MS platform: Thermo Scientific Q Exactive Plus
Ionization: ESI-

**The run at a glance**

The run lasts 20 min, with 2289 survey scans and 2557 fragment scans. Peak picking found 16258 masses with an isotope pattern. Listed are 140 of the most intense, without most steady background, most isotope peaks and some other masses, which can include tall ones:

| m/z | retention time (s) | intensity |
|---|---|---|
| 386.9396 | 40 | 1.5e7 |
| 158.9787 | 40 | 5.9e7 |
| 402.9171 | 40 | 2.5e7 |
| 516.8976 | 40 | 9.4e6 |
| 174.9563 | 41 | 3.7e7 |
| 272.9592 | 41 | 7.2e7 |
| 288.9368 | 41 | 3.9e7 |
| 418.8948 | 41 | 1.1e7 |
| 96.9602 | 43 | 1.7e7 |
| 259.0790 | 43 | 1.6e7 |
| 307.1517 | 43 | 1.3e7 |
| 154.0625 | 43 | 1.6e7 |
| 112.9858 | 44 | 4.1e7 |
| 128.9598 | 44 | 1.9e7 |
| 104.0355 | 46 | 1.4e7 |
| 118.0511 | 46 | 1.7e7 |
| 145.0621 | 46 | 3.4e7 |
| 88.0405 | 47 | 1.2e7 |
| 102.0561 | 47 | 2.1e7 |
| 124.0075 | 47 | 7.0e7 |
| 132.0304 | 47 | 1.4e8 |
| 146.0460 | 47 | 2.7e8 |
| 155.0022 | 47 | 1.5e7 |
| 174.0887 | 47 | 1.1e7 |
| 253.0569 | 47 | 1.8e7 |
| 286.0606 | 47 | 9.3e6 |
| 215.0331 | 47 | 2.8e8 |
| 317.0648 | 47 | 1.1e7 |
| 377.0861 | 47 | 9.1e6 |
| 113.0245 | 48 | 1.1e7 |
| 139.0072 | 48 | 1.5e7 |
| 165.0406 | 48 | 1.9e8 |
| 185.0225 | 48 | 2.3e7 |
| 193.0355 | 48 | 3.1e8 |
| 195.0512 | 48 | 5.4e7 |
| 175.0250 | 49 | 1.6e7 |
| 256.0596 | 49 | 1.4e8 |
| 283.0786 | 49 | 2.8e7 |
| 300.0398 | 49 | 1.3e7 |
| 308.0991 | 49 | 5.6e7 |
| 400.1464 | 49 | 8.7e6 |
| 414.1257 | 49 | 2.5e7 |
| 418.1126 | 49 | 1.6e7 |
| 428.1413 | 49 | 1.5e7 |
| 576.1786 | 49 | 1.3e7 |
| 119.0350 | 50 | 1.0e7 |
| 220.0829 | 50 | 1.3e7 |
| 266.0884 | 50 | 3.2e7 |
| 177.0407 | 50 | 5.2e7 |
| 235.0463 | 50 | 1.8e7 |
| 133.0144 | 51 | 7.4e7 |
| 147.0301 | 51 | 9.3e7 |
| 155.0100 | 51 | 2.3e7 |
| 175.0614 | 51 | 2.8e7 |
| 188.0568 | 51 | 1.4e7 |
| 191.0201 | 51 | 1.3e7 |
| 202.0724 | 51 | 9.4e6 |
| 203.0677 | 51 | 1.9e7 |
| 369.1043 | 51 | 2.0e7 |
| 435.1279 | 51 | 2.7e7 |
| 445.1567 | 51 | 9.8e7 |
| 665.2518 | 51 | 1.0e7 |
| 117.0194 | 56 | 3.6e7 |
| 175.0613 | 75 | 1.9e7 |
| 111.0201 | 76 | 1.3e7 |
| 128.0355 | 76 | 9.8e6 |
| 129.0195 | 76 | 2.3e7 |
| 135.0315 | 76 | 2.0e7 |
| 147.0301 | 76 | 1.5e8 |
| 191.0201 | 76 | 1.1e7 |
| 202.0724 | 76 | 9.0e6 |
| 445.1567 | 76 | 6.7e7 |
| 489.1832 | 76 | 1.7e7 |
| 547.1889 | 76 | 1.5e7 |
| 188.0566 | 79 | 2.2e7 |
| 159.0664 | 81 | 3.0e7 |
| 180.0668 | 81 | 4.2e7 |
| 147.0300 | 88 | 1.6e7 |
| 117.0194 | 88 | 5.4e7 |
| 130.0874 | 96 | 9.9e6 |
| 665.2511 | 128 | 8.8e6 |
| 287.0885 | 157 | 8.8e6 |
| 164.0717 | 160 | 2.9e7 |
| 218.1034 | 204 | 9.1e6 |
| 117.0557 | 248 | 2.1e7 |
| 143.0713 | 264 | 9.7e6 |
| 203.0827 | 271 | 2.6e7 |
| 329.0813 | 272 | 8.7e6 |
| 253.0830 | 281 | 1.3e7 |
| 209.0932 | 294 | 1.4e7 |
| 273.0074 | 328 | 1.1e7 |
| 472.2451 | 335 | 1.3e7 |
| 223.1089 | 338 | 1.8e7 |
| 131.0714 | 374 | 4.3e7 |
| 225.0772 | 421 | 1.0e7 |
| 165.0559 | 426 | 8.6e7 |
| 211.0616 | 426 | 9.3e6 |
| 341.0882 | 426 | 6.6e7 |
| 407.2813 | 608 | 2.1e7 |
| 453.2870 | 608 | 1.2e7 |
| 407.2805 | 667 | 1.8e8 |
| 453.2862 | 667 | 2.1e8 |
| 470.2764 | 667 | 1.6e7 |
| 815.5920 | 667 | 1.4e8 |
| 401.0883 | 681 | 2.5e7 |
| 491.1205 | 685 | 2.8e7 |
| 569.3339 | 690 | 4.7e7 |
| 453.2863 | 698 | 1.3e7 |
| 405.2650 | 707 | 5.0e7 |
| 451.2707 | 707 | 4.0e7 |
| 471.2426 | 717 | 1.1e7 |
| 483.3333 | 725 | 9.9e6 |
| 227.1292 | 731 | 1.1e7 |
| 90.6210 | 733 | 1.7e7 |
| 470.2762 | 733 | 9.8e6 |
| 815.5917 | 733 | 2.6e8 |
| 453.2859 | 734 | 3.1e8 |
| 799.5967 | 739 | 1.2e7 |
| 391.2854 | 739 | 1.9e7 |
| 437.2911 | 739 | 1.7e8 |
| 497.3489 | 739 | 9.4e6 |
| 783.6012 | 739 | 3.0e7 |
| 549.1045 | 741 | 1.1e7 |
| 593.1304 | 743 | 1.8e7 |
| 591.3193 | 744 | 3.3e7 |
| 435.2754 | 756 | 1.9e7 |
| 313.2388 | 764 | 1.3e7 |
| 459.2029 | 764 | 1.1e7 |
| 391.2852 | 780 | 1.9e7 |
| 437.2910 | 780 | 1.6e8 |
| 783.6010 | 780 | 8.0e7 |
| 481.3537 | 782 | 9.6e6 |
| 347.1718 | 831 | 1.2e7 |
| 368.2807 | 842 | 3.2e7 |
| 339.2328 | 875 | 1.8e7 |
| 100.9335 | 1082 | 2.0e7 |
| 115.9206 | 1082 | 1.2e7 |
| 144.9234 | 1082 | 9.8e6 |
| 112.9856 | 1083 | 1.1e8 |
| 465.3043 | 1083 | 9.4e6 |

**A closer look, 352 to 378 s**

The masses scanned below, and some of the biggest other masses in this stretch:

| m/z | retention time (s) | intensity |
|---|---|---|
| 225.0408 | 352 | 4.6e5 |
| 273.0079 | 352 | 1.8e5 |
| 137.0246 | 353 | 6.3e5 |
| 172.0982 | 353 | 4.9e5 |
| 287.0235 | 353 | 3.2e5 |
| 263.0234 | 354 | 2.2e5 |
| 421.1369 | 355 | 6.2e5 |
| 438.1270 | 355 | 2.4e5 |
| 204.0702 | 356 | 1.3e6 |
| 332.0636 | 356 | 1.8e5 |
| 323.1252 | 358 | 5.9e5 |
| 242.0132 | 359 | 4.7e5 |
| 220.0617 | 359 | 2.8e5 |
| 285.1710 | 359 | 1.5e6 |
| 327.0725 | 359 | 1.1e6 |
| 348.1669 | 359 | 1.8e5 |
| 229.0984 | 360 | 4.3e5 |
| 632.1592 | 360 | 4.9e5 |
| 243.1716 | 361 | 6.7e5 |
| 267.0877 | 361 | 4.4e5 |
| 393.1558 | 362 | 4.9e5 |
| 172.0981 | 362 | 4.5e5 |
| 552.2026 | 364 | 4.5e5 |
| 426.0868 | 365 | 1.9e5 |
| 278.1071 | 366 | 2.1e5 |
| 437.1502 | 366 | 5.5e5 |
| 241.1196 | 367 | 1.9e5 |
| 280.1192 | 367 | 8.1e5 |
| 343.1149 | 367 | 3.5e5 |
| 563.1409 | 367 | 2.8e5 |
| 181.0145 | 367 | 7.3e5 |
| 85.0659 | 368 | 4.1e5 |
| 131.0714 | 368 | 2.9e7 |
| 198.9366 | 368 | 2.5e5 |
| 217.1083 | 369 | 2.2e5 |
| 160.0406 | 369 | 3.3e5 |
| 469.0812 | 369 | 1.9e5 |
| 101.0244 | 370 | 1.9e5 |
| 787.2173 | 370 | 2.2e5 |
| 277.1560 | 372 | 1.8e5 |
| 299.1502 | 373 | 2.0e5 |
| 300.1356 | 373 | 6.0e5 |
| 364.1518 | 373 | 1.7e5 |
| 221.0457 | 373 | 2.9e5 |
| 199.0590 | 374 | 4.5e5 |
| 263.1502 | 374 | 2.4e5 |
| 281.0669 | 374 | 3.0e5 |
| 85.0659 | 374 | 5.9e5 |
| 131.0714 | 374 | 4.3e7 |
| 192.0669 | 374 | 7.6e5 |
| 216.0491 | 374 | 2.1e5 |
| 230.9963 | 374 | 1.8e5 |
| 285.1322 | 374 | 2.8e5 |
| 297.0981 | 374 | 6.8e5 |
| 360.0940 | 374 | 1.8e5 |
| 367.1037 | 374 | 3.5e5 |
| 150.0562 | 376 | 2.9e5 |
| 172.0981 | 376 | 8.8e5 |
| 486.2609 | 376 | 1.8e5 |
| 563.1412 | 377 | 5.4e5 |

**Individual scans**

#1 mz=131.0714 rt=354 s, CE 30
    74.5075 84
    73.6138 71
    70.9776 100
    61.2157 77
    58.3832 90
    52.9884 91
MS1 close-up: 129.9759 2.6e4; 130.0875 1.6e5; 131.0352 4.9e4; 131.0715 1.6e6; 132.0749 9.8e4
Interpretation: Ion formula C6H11O3-; adduct and structure open. A better scan would help confirm this. Some main peaks are unassigned, so the spectrum may be mixed.

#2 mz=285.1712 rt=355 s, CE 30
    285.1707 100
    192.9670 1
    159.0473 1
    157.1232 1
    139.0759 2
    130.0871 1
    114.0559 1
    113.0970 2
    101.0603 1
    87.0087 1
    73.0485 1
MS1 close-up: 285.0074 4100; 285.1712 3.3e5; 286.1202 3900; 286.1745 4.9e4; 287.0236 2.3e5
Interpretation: Ion formula C15H25O5-; adduct and structure open.
Annotated peaks: 87.0087 = C3H3O3- | 101.0603 = C5H9O2- | 113.0970 = C7H13O- | 139.0759 = C8H11O2- | 157.1232 = C9H17O2- | 285.1707 = C15H25O5- precursor

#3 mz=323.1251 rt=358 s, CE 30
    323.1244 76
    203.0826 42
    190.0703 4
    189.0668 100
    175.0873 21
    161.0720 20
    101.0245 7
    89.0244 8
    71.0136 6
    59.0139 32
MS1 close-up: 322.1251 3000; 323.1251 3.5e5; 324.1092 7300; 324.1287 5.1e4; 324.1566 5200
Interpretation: Likely Quinoxalinedione + 2Methyl +, Cc1cc2[nH]c(=O)c(=O)n(CC(O)C(O)C(O)CO)c2cc1C (C15H20N2O6, [M-H]-).
Annotated peaks: 59.0139 = C2H3O2- | 71.0136 = C3H3O2- | 89.0244 = C3H5O3- | 101.0245 = C4H5O3- | 161.0720 = C9H9N2O- | 175.0873 = C10H11N2O- | 189.0668 = C10H9N2O2- from *n1c(=O)c(=O)[nH]c2cc(C)c(C)cc21 | 203.0826 = C11H11N2O2- from *Cn1c(=O)c(=O)[nH]c2cc(C)c(C)cc21 | 323.1244 = C15H19N2O6- precursor
Possible structures for C15H20N2O6 [M-H]- (probability): Quinoxalinedione + 2Methyl +, Cc1cc2[nH]c(=O)c(=O)n(CC(O)C(O)C(O)CO)c2cc1C: 83% | none of these: 17%

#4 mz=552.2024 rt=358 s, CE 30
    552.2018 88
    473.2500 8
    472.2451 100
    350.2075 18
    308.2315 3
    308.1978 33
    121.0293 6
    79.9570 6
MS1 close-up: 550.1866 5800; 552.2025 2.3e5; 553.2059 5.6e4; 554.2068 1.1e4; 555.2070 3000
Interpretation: C25H34N3O9S-; most likely C25H35N3O9S as [M-H]-. No structure assigned.
Annotated peaks: 121.0293 = C7H5O2- | 308.1978 = C16H26N3O3- | 472.2451 = C25H34N3O6- loss of SO3 | 552.2018 = C25H34N3O9S- precursor

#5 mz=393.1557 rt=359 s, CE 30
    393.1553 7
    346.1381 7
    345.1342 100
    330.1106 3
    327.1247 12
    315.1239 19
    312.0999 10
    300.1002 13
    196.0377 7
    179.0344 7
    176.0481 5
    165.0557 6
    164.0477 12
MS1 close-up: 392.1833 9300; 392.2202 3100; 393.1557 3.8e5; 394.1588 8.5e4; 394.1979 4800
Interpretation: C20H25O8-; most likely C20H26O8 as [M-H]-. No structure assigned.
Annotated peaks: 164.0477 = C9H8O3-• | 165.0557 = C9H9O3- | 179.0344 = C9H7O4- | 300.1002 = C17H16O5-• | 315.1239 = C18H19O5- loss of C2H6O3 | 327.1247 = C19H19O5- | 345.1342 = C19H21O6- loss of CH4O2 | 393.1553 = C20H25O8- precursor

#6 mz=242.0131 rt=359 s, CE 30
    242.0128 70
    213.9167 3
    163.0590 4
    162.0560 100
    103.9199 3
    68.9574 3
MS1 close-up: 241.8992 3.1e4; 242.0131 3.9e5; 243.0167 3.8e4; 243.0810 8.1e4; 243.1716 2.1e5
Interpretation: C9H8NO5S-; most likely C9H9NO5S as [M-H]-. No structure assigned.
Annotated peaks: 162.0560 = C9H8NO2- loss of SO3 | 242.0128 = C9H8NO5S- precursor

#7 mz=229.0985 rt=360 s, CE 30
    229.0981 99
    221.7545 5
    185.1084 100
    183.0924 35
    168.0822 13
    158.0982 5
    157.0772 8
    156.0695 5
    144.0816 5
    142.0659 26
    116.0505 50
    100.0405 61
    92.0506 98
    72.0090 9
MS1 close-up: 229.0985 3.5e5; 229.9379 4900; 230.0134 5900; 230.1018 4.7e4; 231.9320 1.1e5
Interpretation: [M-H]- of Tetrahydroharman-3-carboxylic acid (C13H14N2O2); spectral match. CC1NC(C(=O)O)Cc2c1[nH]c1ccccc21.
Annotated peaks: 72.0090 = C2H2NO2- | 92.0506 = C6H6N- | 100.0405 = C4H6NO2- | 116.0505 = C8H6N- | 142.0659 = C10H8N- loss of C3H5NO2 | 157.0772 = C10H9N2- loss of C3H4O2 | 158.0982 = C11H12N- loss of C2HNO2 | 168.0822 = C12H10N- loss of CH3NO2 | 183.0924 = C12H11N2- loss of CH2O2 | 185.1084 = C12H13N2- loss of CO2 | 229.0981 = C13H13N2O2- precursor

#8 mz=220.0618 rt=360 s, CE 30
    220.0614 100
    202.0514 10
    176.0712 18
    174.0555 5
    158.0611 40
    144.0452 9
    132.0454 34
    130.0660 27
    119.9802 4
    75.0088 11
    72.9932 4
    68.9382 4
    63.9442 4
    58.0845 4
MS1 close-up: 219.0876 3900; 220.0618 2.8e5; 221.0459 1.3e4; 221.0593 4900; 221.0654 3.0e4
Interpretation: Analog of Indolelactic acid (O=C(O)C(O)Cc1c[nH]c2ccccc12); mass difference +15.9949, +O. Likely C11H11NO4, observed as [M-H]-. The scaffold is a hypothesis.
Annotated peaks: 72.9932 = C2HO3- | 75.0088 = C2H3O3- | 130.0660 = C9H8N- loss of C2H2O4 | 132.0454 = C8H6NO- loss of C3H4O3 | 144.0452 = C9H6NO- loss of C2H4O3 | 158.0611 = C10H8NO- loss of CH2O3 | 174.0555 = C10H8NO2- loss of CH2O2 | 202.0514 = C11H8NO3- loss of H2O | 220.0614 = C11H10NO4- precursor

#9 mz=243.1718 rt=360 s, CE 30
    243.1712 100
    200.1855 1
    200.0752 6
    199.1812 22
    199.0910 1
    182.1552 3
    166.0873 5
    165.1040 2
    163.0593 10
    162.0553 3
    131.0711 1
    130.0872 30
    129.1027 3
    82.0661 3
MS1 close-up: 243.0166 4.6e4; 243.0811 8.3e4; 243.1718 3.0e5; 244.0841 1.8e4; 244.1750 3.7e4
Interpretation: C12H23N2O3-; most likely C12H24N2O3 as [M-H]-. No structure assigned. Likely class: Carboxylic acids and derivatives.
Annotated peaks: 82.0661 = C5H8N- | 129.1027 = C6H13N2O- | 130.0872 = C6H12NO2- | 131.0711 = C6H11O3- | 165.1040 = C9H13N2O- | 166.0873 = C9H12NO2- | 182.1552 = C11H20NO- loss of CH3NO2 | 199.1812 = C11H23N2O- loss of CO2 | 243.1712 = C12H23N2O3- precursor
Possible structures for C12H24N2O3 [M-H]- (probability): H-Leu-Ile-OH, CCC(C)C(NC(=O)C(N)CC(C)C)C(=O)O: 7% | Leucylleucine, CC(C)CC(N)C(=O)NC(CC(C)C)C(=O)O: 4% | none of these: 89%

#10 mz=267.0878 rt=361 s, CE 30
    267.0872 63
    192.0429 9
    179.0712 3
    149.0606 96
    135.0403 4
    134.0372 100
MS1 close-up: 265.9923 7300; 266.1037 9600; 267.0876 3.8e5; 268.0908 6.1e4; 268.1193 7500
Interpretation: Tentatively COc1cc(C=CC(=O)O)ccc1OCC(O)CO (C13H16O6, [M-H]-).
Annotated peaks: 134.0372 = C8H6O2-• | 149.0606 = C9H9O2- | 267.0872 = C13H15O6- precursor
Possible structures for C13H16O6 [M-H]- (probability): COc1cc(C=CC(=O)O)ccc1OCC(O)CO: 68% | 1-feruloyl-glycerol, COc1cc(C=CC(=O)OCC(O)CO)ccc1O: 3% | none of these: 29%

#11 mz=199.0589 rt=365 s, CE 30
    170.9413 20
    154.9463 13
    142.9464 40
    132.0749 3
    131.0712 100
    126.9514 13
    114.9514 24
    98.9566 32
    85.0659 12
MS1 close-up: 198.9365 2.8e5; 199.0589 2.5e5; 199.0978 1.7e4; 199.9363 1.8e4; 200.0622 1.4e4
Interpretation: Ion formula C7H12NaO5-; adduct and structure open. This ion alone may not settle the call. Some main peaks are unassigned, so the spectrum may be mixed. The spectrum may be mixed.

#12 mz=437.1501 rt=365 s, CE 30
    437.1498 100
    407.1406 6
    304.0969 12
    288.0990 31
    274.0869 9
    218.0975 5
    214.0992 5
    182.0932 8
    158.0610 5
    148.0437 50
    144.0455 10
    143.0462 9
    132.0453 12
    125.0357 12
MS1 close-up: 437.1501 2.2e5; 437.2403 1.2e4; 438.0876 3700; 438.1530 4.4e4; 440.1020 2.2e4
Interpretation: Ion formula C19H25N4O6S-; adduct and structure open.
Annotated peaks: 125.0357 = C5H5N2O2- | 132.0453 = C8H6NO- | 143.0462 = C5H7N2O3- | 144.0455 = C9H6NO- | 148.0437 = C5H10NO2S- | 158.0610 = C10H8NO- | 182.0932 = C8H12N3O2- | 214.0992 = C12H12N3O- | 288.0990 = C14H14N3O4- | 304.0969 = C11H18N3O5S- | 407.1406 = C18H23N4O5S- loss of CH2O | 437.1498 = C19H25N4O6S- precursor

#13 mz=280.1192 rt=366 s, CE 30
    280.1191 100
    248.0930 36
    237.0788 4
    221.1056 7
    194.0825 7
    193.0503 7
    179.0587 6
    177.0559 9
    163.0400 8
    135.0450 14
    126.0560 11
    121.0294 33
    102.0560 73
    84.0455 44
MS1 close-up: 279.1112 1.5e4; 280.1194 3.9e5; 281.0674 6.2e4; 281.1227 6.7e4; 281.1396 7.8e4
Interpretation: [M-H]- of C14H19NO5; a weak lead is COc1cc(CCC(=O)NCCCC(=O)O)ccc1O or something close to it.
Annotated peaks: 84.0455 = C4H6NO- | 102.0560 = C4H8NO2- | 121.0294 = C7H5O2- | 126.0560 = C6H8NO2- | 135.0450 = C8H7O2- | 163.0400 = C9H7O3- | 177.0559 = C10H9O3- | 193.0503 = C10H9O4- loss of C4H9NO | 194.0825 = C10H12NO3- loss of C4H6O2 | 221.1056 = C12H15NO3-• | 248.0930 = C13H14NO4- loss of CH4O | 280.1191 = C14H18NO5- precursor
Possible structures for C14H19NO5 [M-H]- (probability): COc1cc(CCC(=O)NCCCC(=O)O)ccc1O: 13% | COc1ccc(CCC(=O)NCCCC(=O)O)cc1O (in silico): 3% | none of these: 84%

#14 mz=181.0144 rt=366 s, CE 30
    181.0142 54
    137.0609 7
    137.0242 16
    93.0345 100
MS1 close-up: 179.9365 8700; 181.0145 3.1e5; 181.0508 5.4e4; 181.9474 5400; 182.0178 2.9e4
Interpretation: C8H5O5-; most likely C8H6O5 as [M-H]-. No structure assigned.
Annotated peaks: 93.0345 = C6H5O- loss of C2O4 | 137.0242 = C7H5O3- loss of CO2 | 181.0142 = C8H5O5- precursor
Possible structures for C8H6O5 [M-H]- (probability): 2-hydroxyisophthalic acid, O=C(O)c1cccc(C(=O)O)c1O: 15% | 4-Hydroxyisophthalic acid, O=C(O)c1ccc(O)c(C(=O)O)c1: 15% | 5-Hydroxyisophthalic acid, O=C(O)c1cc(O)cc(C(=O)O)c1: 15% | 3-Hydroxyphthalic acid, O=C(O)c1cccc(O)c1C(=O)O: 13% | 4-hydroxyphthalic acid, O=C(O)c1ccc(O)cc1C(=O)O: 7% | none of these: 35%

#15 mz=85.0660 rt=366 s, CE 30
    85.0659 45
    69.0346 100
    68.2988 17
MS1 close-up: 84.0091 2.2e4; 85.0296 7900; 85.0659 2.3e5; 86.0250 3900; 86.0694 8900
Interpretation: C5H9O-; most likely C5H10O as [M-H]-. No structure assigned. A better scan would help confirm this.
Annotated peaks: 69.0346 = C4H5O- loss of CH4 | 85.0659 = C5H9O- precursor
Possible structures for C5H10O [M-H]- (probability): Pentanal, CCCCC=O: 31% | PRENOL, CC(C)=CCO: 4% | none of these: 65%

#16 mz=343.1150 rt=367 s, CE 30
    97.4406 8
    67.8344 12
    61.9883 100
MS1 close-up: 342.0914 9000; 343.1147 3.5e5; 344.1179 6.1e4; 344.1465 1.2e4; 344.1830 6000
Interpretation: Elutes with scan 13, and together they fit one molecule, C14H19NO5, as [M-H]- there and [M+NO3]- here. So this ion is probably C14H19N2O8-.

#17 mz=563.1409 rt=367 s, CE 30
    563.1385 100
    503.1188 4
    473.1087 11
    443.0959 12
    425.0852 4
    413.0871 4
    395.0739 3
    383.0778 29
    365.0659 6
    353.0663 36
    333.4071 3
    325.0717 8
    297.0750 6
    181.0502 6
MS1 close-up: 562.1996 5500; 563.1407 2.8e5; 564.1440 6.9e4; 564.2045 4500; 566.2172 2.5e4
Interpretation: [M-H]-, C26H28O14, O=c1cc(-c2ccc(O)cc2)oc2c(C3OC(CO)C(O)C(O)C3O)c(O)c(C3OCC(O)C(O)C3O)c(O)c12, Isoschaftoside [level 2] The spectrum does not separate it from Schaftoside (O=c1cc(-c2ccc(O)cc2)oc2c(C3OCC(O)C(O)C3O)c(O)c(C3OC(CO)C(O)C(O)C3O)c(O)c12).
Annotated peaks: 325.0717 = C18H13O6- | 353.0663 = C19H13O7- | 365.0659 = C20H13O7- | 383.0778 = C20H15O8- | 413.0871 = C21H17O9- | 473.1087 = C23H21O11- loss of C3H6O3 | 563.1385 = C26H27O14- precursor

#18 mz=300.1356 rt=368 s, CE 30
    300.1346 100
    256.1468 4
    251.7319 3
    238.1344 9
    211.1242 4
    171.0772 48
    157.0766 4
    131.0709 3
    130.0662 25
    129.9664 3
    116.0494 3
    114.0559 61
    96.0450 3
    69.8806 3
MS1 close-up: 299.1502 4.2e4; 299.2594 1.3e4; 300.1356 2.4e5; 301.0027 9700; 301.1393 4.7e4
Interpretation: Likely trp-pro, NC(Cc1c[nH]c2ccccc12)C(=O)N1CCCC1C(=O)O or a close isomer (C16H19N3O3, [M-H]-).
Annotated peaks: 96.0450 = C5H6NO- | 114.0559 = C5H8NO2- | 130.0662 = C9H8N- | 157.0766 = C10H9N2- | 171.0772 = C7H11N2O3- | 211.1242 = C14H15N2- loss of C2H3NO3 | 238.1344 = C15H16N3- loss of CH2O3 | 300.1346 = C16H18N3O3- precursor

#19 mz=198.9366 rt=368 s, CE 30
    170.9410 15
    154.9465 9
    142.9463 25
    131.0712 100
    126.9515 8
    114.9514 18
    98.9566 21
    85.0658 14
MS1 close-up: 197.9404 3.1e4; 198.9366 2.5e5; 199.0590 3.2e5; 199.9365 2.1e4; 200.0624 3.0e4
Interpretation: Reads as inorganic or metal-containing ion. The spectrum may be mixed.

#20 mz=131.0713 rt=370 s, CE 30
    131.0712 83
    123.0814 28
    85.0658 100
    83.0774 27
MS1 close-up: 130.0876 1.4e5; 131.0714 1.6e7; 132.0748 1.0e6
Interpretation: Ion formula C6H11O3-; adduct and structure open.
Annotated peaks: 85.0658 = C5H9O- loss of CH2O2 | 131.0712 = C6H11O3- precursor

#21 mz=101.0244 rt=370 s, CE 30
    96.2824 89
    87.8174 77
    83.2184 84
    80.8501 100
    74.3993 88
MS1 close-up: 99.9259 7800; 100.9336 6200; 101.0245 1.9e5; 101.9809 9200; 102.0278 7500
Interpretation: Tentative composition C4H5O3-. May be an in-source fragment. Some main peaks are unassigned, so the spectrum may be mixed.

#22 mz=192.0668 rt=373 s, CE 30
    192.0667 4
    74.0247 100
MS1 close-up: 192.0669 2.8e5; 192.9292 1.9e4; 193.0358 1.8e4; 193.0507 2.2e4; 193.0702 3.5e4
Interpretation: Tentative composition C10H10NO3-.
Annotated peaks: 74.0247 = C2H4NO2- | 192.0667 = C10H10NO3- precursor
Possible structures for C10H11NO3 [M-H]- (probability): Phenylacetylglycine, O=C(O)CNC(=O)Cc1ccccc1: 14% | none of these: 86%

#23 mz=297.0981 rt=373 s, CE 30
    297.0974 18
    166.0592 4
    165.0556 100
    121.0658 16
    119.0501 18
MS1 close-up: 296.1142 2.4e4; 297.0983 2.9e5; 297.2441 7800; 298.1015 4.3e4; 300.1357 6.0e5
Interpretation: C14H17O7-; most likely C14H18O7 as [M-H]-. No structure assigned.
Annotated peaks: 119.0501 = C8H7O- | 121.0658 = C8H9O- | 165.0556 = C9H9O3- | 297.0974 = C14H17O7- precursor

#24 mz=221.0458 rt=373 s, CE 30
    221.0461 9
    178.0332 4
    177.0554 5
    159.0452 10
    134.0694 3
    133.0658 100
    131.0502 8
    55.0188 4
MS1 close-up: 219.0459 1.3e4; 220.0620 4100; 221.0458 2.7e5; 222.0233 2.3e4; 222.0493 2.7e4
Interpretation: Likely 2-Succinylbenzoate, O=C(O)CCC(=O)c1ccccc1C(=O)O (C11H10O5, [M-H]-).
Annotated peaks: 55.0188 = C3H3O- | 131.0502 = C9H7O- loss of C2H2O4 | 133.0658 = C9H9O- loss of C2O4 | 159.0452 = C10H7O2- loss of CH2O3 | 177.0554 = C10H9O3- loss of CO2 | 221.0461 = C11H9O5- precursor
Possible structures for C11H10O5 [M-H]- (probability): 2-Succinylbenzoate, O=C(O)CCC(=O)c1ccccc1C(=O)O: 74% | none of these: 26%

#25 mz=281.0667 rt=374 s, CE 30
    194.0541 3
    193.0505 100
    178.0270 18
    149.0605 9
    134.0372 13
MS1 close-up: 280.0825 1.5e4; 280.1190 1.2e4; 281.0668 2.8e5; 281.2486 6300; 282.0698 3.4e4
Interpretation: C13H13O7-; most likely C13H14O7 as [M-H]-. No structure assigned.
Annotated peaks: 134.0372 = C8H6O2-• | 149.0605 = C9H9O2- | 178.0270 = C9H6O4-• | 193.0505 = C10H9O4- loss of C3H4O3

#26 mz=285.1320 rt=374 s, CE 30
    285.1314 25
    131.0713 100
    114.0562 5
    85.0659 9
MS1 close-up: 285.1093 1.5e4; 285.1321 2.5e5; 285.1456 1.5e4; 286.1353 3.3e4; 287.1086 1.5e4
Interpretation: Appears at about the same time as scan 20, and the two masses fit one molecule, C6H12O3, as [M-H]- there and [2M+Na-2H]- here. So this ion is probably C12H22NaO6-.
Annotated peaks: 85.0659 = C5H9O- | 131.0713 = C6H11O3- | 285.1314 = C12H22NaO6- precursor

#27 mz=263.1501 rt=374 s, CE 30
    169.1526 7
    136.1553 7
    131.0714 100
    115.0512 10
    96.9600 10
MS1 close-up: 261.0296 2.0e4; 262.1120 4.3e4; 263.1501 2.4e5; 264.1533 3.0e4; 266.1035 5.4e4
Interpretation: Elutes with scan 20, and together they fit one molecule, C6H12O3, as [M-H]- there and [2M-H]- here. That would make the ion C12H23O6-.
Annotated peaks: 131.0714 = C6H11O3-

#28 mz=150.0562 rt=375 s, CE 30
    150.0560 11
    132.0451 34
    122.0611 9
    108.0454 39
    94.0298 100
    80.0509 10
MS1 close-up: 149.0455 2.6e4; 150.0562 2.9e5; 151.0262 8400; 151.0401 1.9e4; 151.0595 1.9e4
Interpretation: C8H8NO2-; most likely C8H9NO2 as [M-H]-. No structure assigned.
Annotated peaks: 80.0509 = C5H6N- loss of C3H2O2 | 94.0298 = C5H4NO- loss of C3H4O | 108.0454 = C6H6NO- loss of C2H2O | 122.0611 = C7H8NO- loss of CO | 132.0451 = C8H6NO- loss of H2O | 150.0560 = C8H8NO2- precursor
Possible structures for C8H9NO2 [M-H]- (probability): N#CC=C1CCC(O)CC1=O (in silico): 10% | none of these: 90%

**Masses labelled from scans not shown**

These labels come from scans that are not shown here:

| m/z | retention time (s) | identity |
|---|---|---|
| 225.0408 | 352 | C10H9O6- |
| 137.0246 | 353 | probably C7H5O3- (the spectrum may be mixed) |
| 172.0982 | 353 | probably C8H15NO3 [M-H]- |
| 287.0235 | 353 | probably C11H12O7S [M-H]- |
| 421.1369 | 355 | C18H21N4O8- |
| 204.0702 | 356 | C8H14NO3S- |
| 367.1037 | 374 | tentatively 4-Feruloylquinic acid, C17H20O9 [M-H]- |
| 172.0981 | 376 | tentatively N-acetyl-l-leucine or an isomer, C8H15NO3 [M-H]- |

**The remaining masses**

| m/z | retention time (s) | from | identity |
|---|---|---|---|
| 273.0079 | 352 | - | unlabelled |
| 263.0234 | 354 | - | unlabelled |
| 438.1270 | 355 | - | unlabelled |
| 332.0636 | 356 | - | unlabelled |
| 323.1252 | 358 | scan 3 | likely Quinoxalinedione + 2Methyl +, C15H20N2O6 [M-H]- |
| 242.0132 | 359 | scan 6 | probably C9H9NO5S [M-H]- |
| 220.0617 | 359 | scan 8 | probably C11H11NO4 [M-H]- |
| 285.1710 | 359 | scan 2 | C15H25O5- |
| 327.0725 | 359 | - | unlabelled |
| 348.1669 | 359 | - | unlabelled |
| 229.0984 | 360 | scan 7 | putatively Tetrahydroharman-3-carboxylic acid, C13H14N2O2 [M-H]- |
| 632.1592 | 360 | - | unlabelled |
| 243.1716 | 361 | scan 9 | probably C12H24N2O3 [M-H]- |
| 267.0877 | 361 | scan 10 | tentatively COc1cc(C=CC(=O)O)ccc1OCC(O)CO, C13H16O6 [M-H]- |
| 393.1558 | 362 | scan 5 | probably C20H26O8 [M-H]- |
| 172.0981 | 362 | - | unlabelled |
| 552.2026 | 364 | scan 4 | probably C25H35N3O9S [M-H]- |
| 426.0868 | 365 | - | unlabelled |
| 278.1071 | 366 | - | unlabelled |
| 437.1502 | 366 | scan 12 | C19H25N4O6S- |
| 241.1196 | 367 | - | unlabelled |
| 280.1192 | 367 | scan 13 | tentatively COc1cc(CCC(=O)NCCCC(=O)O)ccc1O or an isomer, C14H19NO5 [M-H]- |
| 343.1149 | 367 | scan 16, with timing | probably [M+NO3]- of the molecule that gives 280.1192 (tentatively COc1cc(CCC(=O)NCCCC(=O)O)ccc1O or an isomer) |
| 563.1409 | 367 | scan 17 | putatively Isoschaftoside or an isomer, C26H28O14 [M-H]- |
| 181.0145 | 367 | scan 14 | probably C8H6O5 [M-H]- |
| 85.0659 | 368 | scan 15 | probably C5H10O [M-H]- |
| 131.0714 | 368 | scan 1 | probably C6H11O3- (the spectrum may be mixed) |
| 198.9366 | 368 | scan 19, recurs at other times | probably an inorganic or metal-containing ion (perhaps background, or a peak's tail) |
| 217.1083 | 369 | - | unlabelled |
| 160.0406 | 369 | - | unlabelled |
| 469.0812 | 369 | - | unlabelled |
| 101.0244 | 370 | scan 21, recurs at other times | tentatively C4H5O3- (the spectrum may be mixed) (perhaps background, or a peak's tail) |
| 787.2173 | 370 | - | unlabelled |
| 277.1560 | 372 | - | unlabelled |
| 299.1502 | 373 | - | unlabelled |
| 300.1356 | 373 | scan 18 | likely trp-pro or an isomer, C16H19N3O3 [M-H]- |
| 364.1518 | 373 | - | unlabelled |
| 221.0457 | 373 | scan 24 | likely 2-Succinylbenzoate, C11H10O5 [M-H]- |
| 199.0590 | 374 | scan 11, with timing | probably [M-H+HCOONa]- of the molecule that gives 131.0714 (C6H12O3) |
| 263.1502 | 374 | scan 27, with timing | probably [2M-H]- of the molecule that gives 131.0714 (C6H12O3) |
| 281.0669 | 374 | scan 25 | probably C13H14O7 [M-H]- |
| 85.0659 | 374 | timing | probably an in-source fragment of the molecule that gives 131.0714 (C6H12O3) |
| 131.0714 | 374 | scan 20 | C6H11O3-, which with 199.0590, 263.1502, 285.1322 and 85.0659 fits [M-H]- of C6H12O3 |
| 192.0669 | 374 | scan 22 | tentatively C10H10NO3- |
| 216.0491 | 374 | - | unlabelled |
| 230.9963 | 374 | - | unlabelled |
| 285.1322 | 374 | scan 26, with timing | probably [2M+Na-2H]- of the molecule that gives 131.0714 (C6H12O3) |
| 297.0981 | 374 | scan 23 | probably C14H18O7 [M-H]- |
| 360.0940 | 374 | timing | probably [M+NO3]- of the molecule that gives 297.0981 (C14H18O7) |
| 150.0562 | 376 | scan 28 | probably C8H9NO2 [M-H]- |
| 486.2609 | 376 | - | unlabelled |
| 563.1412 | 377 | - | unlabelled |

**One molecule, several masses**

- At 367 s, 2 masses probably come from one molecule, tentatively COc1cc(CCC(=O)NCCCC(=O)O)ccc1O or an isomer (C14H19NO5): 280.1192 [M-H]- and 343.1149 [M+NO3]-.
- At 374 s, 2 masses probably come from one molecule, C14H18O7: 297.0981 [M-H]- and 360.0940 [M+NO3]-.
- At 374 s, 5 masses probably come from one molecule, C6H12O3: 131.0714 [M-H]-, 199.0590 [M-H+HCOONa]-, 263.1502 [2M-H]-, 285.1322 [2M+Na-2H]- and 85.0659 fragment.